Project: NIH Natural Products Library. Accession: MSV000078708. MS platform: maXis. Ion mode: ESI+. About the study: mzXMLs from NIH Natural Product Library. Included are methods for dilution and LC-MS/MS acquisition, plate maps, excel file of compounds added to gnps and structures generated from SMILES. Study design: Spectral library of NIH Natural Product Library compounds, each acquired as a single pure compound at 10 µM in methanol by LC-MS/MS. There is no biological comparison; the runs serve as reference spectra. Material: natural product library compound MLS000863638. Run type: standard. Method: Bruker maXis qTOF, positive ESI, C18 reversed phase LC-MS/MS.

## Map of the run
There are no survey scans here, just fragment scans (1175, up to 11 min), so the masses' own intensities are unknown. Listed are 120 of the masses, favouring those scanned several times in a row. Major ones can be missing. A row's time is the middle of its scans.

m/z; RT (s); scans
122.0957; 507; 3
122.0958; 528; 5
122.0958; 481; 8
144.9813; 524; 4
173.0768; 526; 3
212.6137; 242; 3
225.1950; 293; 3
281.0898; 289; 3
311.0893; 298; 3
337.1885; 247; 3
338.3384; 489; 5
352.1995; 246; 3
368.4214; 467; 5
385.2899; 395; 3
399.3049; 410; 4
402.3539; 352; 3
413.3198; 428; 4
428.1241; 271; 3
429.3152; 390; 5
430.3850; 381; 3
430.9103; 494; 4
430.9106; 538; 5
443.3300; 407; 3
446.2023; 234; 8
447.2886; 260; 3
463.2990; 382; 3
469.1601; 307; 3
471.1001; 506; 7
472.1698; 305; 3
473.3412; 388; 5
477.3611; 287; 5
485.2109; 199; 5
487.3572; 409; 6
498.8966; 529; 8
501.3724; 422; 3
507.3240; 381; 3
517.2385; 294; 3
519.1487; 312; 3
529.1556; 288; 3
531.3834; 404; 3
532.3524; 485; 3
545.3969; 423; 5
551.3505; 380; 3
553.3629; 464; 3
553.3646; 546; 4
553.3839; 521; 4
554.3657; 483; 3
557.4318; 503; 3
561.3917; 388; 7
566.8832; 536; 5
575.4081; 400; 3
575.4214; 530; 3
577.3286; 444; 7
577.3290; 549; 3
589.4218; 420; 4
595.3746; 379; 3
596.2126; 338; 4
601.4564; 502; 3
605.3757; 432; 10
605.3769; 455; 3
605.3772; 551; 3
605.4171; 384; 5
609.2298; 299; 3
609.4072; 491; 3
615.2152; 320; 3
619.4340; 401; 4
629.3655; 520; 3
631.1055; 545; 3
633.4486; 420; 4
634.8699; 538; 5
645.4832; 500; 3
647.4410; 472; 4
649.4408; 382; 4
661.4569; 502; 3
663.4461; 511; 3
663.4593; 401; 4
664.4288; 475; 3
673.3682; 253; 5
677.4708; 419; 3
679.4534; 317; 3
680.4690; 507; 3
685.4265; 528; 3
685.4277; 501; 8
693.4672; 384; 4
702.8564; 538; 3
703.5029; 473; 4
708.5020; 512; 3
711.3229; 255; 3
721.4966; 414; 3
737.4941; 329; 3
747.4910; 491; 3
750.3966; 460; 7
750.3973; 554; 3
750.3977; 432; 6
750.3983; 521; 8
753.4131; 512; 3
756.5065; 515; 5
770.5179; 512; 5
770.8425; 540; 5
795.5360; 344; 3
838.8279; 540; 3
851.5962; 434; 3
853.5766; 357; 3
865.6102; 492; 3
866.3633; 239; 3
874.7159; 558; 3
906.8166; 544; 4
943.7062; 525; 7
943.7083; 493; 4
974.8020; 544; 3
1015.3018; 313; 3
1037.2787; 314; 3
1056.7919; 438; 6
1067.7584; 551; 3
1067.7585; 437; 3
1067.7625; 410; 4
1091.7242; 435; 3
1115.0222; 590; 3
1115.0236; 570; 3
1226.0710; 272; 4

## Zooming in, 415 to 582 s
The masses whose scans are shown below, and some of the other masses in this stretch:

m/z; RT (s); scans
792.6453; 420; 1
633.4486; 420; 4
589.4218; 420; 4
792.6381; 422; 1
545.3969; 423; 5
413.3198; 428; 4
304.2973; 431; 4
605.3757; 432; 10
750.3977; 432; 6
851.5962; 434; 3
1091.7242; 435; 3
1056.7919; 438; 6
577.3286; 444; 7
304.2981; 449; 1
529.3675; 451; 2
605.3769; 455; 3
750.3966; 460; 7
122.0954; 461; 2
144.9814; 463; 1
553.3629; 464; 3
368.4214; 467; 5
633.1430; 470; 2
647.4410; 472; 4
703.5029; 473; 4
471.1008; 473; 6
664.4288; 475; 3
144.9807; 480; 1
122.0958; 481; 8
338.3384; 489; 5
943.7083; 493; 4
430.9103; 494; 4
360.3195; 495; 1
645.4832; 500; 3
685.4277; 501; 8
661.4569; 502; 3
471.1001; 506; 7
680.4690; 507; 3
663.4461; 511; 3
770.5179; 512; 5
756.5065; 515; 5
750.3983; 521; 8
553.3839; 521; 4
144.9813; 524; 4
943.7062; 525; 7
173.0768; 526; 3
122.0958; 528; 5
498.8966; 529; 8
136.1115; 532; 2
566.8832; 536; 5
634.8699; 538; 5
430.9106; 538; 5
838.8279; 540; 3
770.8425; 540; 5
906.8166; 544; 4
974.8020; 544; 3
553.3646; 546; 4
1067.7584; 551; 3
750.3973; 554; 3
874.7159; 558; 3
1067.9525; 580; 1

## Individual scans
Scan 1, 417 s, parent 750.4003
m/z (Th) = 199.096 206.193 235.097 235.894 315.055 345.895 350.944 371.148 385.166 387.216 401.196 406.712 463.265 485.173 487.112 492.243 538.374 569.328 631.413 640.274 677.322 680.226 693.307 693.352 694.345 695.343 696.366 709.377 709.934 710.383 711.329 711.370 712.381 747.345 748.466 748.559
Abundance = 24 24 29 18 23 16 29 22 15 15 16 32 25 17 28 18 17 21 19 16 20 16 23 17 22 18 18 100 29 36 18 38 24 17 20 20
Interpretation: Precursor loses 3 H2O to 696.366, C4H8 to 694.345.

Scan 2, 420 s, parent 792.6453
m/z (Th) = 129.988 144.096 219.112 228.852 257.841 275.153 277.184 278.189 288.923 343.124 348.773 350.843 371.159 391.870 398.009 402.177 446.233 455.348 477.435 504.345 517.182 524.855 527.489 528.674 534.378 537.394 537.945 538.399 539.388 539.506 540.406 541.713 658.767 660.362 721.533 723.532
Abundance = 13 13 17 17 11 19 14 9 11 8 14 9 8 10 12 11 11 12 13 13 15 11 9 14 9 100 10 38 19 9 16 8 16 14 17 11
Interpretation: Ion formula probably C49H87NNaO5+. This ion alone may not settle the call. Estimated probability 0.69.
Assigned peaks: m/z 539.506 C34H67O4+; m/z 537.394 C33H54NaO4+; m/z 527.489 C36H63O2+; m/z 477.435 C31H57O3+

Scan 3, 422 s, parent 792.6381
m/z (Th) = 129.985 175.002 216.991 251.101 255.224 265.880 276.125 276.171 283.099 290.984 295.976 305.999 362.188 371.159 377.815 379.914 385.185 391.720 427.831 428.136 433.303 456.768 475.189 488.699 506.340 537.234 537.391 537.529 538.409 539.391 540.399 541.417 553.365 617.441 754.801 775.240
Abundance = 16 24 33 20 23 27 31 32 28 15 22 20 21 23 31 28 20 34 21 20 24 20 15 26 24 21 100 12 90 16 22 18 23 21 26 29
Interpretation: Ion formula probably C49H87NNaO5+. This ion alone may not settle the call. Some main peaks are unassigned, so the spectrum may be mixed.

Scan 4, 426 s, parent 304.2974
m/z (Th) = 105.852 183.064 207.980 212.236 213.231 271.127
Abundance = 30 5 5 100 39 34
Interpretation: Tentatively Benzododecinium, CCCCCCCCCCCC[N+](C)(C)Cc1ccccc1 or a related isomer (C21H38N, [M]+).

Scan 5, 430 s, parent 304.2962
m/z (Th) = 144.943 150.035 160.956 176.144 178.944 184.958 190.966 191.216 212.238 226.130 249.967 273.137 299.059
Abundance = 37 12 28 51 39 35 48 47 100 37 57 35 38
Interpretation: Ion formula probably C21H38N+. A better scan would help confirm this. Some main peaks are unassigned, so the spectrum may be mixed.

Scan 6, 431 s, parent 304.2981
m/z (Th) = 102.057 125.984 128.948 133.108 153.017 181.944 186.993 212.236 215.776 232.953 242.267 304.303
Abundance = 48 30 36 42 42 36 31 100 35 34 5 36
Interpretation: Tentatively Benzododecinium, CCCCCCCCCCCC[N+](C)(C)Cc1ccccc1 or a related isomer (C21H38N, [M]+). Some main peaks are unassigned, so the spectrum may be mixed.

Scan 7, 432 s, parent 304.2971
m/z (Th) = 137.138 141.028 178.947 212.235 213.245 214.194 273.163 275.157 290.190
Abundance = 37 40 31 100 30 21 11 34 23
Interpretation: Ion formula probably C21H38N+. A better scan would help confirm this. Some main peaks are unassigned, so the spectrum may be mixed.

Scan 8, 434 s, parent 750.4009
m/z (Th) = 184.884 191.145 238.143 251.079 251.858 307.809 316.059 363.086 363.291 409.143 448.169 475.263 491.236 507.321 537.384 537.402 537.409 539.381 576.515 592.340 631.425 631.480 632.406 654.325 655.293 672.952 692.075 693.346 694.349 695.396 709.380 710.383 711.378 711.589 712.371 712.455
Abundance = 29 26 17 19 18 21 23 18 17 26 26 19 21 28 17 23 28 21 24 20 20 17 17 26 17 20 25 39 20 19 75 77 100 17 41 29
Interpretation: Tentative formulas, best first: C46H56NO8+ 0.13; C39H60NO13+ 0.08.

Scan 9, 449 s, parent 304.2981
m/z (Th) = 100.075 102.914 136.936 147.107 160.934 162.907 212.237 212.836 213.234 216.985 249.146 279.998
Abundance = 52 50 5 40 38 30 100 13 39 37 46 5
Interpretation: Ion formula probably C21H38N+. A better scan would help confirm this. Some main peaks are unassigned, so the spectrum may be mixed.

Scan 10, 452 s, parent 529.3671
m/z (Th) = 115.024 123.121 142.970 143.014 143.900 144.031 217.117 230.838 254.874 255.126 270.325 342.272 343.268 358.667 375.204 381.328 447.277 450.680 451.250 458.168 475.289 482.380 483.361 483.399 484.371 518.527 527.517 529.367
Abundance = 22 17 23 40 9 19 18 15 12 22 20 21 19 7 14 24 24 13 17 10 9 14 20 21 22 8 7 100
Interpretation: Precursor loses CH2O2 to 483.361. Tentative formulas, best first: C28H53N2O5S+ 0.14.

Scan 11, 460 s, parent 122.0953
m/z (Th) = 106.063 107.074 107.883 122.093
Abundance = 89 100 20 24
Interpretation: Likely formula C8H11N ([M+H]+, ion C8H12N+).

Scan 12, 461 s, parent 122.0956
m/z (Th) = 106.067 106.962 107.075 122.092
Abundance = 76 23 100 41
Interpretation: The ion is C8H12N+. A better scan would help confirm this.

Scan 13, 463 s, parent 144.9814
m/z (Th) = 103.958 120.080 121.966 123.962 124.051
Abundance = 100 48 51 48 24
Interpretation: Reads as inorganic or metal-containing ion. A better scan would help confirm this. Estimated probability 0.73.

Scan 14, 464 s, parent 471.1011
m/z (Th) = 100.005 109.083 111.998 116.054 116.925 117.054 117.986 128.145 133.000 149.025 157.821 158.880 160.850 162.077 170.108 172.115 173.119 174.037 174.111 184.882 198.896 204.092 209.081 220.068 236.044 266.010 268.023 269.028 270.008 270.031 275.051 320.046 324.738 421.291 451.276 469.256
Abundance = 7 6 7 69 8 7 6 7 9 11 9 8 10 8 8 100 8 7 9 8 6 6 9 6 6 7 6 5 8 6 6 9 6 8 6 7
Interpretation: By mass alone: 128.145 C8H18N+, 117.054 C5H9O3+, 100.005 C3H2NO3+.

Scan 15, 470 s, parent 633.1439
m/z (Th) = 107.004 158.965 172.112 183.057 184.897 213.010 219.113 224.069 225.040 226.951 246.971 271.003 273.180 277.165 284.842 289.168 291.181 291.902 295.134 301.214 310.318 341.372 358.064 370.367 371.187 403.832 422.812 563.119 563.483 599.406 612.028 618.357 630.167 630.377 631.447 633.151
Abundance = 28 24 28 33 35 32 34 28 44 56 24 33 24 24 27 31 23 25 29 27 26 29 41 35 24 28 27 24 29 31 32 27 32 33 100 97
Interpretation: Ion formula probably C27H30NaO16+. A better scan would help confirm this. Some main peaks are unassigned, so the spectrum may be mixed.

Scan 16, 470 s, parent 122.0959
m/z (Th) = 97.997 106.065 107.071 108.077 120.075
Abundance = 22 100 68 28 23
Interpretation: [M+H]+ of C8H11N; best candidate, uncertain: N,N-Dimethylaniline, CN(C)c1ccccc1. Estimated probability 0.57. Class: Pyridines and derivatives.
Assigned peaks: m/z 106.065 C7H8N+ (loss of CH4)
Possible structures for C8H11N [M+H]+ (probability): N,N-Dimethylaniline, CN(C)c1ccccc1: 57%; 2,4,6-Trimethylpyridine, Cc1cc(C)nc(C)c1: 5%; none of these: 38%

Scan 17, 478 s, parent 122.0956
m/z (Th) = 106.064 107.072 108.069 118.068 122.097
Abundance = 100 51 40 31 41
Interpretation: [M+H]+ of C8H11N; best candidate, uncertain: N,N-Dimethylaniline, CN(C)c1ccccc1. Estimated probability 0.66.
Assigned peaks: m/z 122.097 C8H12N+ (precursor); m/z 106.064 C7H8N+ (loss of CH4)
Possible structures for C8H11N [M+H]+ (probability): N,N-Dimethylaniline, CN(C)c1ccccc1: 66%; none of these: 34%

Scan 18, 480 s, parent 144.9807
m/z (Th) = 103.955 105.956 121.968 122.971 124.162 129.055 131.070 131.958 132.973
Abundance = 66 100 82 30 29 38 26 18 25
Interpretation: Reads as inorganic or metal-containing ion. A better scan would help confirm this. Estimated probability 0.66.

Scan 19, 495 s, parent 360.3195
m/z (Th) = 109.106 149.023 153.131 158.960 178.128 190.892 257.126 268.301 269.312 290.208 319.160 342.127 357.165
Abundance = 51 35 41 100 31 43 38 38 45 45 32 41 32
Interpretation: The ion is C22H43NNaO+. This ion alone may not settle the call. Some main peaks are unassigned, so the spectrum may be mixed.

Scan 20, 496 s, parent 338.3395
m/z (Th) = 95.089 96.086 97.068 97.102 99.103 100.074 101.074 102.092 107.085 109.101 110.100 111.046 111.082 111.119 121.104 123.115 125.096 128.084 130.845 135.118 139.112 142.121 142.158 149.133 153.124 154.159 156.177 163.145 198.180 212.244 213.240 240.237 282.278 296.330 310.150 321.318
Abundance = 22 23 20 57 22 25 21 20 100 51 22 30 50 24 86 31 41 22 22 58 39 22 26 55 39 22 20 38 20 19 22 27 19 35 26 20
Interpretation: The ion is C22H44NO+. Estimated probability 0.93.
Assigned peaks: m/z 321.318 C22H41O+ (loss of NH3); m/z 296.330 C20H42N+ (loss of C2H2O); m/z 282.278 C18H36NO+ (loss of C4H8); m/z 154.159 C10H20N+ (loss of C12H24O); m/z 149.133 C11H17+; m/z 142.158 C9H20N+ (loss of C13H24O); m/z 139.112 C9H15O+ (loss of C13H29N); m/z 135.118 C10H15+; m/z 125.096 C8H13O+; m/z 111.082 C7H11O+; m/z 109.101 C8H13+; m/z 107.085 C8H11+; m/z 102.092 C5H12NO+; m/z 97.102 C7H13+

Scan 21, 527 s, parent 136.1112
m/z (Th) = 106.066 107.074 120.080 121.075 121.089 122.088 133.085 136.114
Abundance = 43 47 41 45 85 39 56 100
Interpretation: The ion is C9H14N+. Estimated probability 1.00.
Assigned peaks: m/z 136.114 C9H14N+ (precursor); m/z 120.080 C8H10N+ (loss of CH4); m/z 106.066 C7H8N+ (loss of C2H6)

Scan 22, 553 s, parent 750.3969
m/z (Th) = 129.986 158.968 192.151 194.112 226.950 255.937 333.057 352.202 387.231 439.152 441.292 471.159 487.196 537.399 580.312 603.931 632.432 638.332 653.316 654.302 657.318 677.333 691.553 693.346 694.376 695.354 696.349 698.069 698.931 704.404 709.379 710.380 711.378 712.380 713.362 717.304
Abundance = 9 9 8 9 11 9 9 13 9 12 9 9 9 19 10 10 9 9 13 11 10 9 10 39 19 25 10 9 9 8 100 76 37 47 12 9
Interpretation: Tentative formulas, best first: C46H56NO8+ 0.20.

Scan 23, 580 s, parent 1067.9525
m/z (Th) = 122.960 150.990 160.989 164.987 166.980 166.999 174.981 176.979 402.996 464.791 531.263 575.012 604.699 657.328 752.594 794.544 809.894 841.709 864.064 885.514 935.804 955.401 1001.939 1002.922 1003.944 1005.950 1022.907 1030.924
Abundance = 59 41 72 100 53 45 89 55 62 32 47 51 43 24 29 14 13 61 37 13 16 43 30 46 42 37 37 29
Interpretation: Precursor loses C2H7N to 1022.907, CH2O2 + H2O to 1003.944.

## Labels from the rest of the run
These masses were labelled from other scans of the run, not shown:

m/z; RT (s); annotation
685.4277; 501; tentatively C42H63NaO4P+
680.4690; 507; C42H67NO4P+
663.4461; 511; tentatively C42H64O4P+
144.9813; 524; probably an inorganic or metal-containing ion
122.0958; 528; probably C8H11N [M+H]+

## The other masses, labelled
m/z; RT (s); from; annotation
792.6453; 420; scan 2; tentatively C49H87NNaO5+
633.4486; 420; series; likely an ethoxylated polymer, in a series with steps of C2H4O
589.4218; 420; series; likely an ethoxylated polymer, in a series with steps of C2H4O
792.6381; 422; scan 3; tentatively C49H87NNaO5+ (the spectrum may be mixed)
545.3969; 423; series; likely an ethoxylated polymer, in a series with steps of C2H4O
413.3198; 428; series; likely an ethoxylated polymer, in a series with steps of C2H4O
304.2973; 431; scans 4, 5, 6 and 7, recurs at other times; tentatively Benzododecinium or an isomer, C21H38N [M]+, usually a lab contaminant (perhaps background, or a peak's tail)
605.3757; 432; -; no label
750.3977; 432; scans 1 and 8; no label
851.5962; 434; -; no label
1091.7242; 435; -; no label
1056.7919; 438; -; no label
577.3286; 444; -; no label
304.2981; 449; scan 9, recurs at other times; tentatively C21H38N+ (the spectrum may be mixed) (perhaps background, or a peak's tail)
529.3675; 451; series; likely an ethoxylated polymer, in a series with steps of C2H4O
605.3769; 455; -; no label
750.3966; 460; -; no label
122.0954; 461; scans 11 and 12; probably C8H11N [M+H]+
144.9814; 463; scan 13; probably an inorganic or metal-containing ion
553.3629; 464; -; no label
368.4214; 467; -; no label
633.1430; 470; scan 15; tentatively C27H30NaO16+ (the spectrum may be mixed)
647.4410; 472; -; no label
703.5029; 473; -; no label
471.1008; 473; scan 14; no label
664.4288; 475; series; likely an ethoxylated polymer, in a series with steps of C2H4O
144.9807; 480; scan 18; probably an inorganic or metal-containing ion
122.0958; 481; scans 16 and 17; tentatively N,N-Dimethylaniline, C8H11N [M+H]+, usually a lab contaminant
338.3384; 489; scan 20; C22H44NO+
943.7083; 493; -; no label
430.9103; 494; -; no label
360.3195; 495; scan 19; probably C22H43NNaO+ (the spectrum may be mixed)
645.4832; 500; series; likely an ethoxylated polymer, in a series with steps of C2H4O
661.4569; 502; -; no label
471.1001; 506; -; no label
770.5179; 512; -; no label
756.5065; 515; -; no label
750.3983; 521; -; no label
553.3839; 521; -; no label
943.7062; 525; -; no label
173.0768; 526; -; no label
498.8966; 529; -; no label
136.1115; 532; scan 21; C9H14N+
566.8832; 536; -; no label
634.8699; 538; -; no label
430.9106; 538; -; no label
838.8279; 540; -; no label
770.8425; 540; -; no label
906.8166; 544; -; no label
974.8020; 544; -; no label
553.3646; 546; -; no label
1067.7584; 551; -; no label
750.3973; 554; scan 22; no label
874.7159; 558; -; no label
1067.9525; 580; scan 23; no label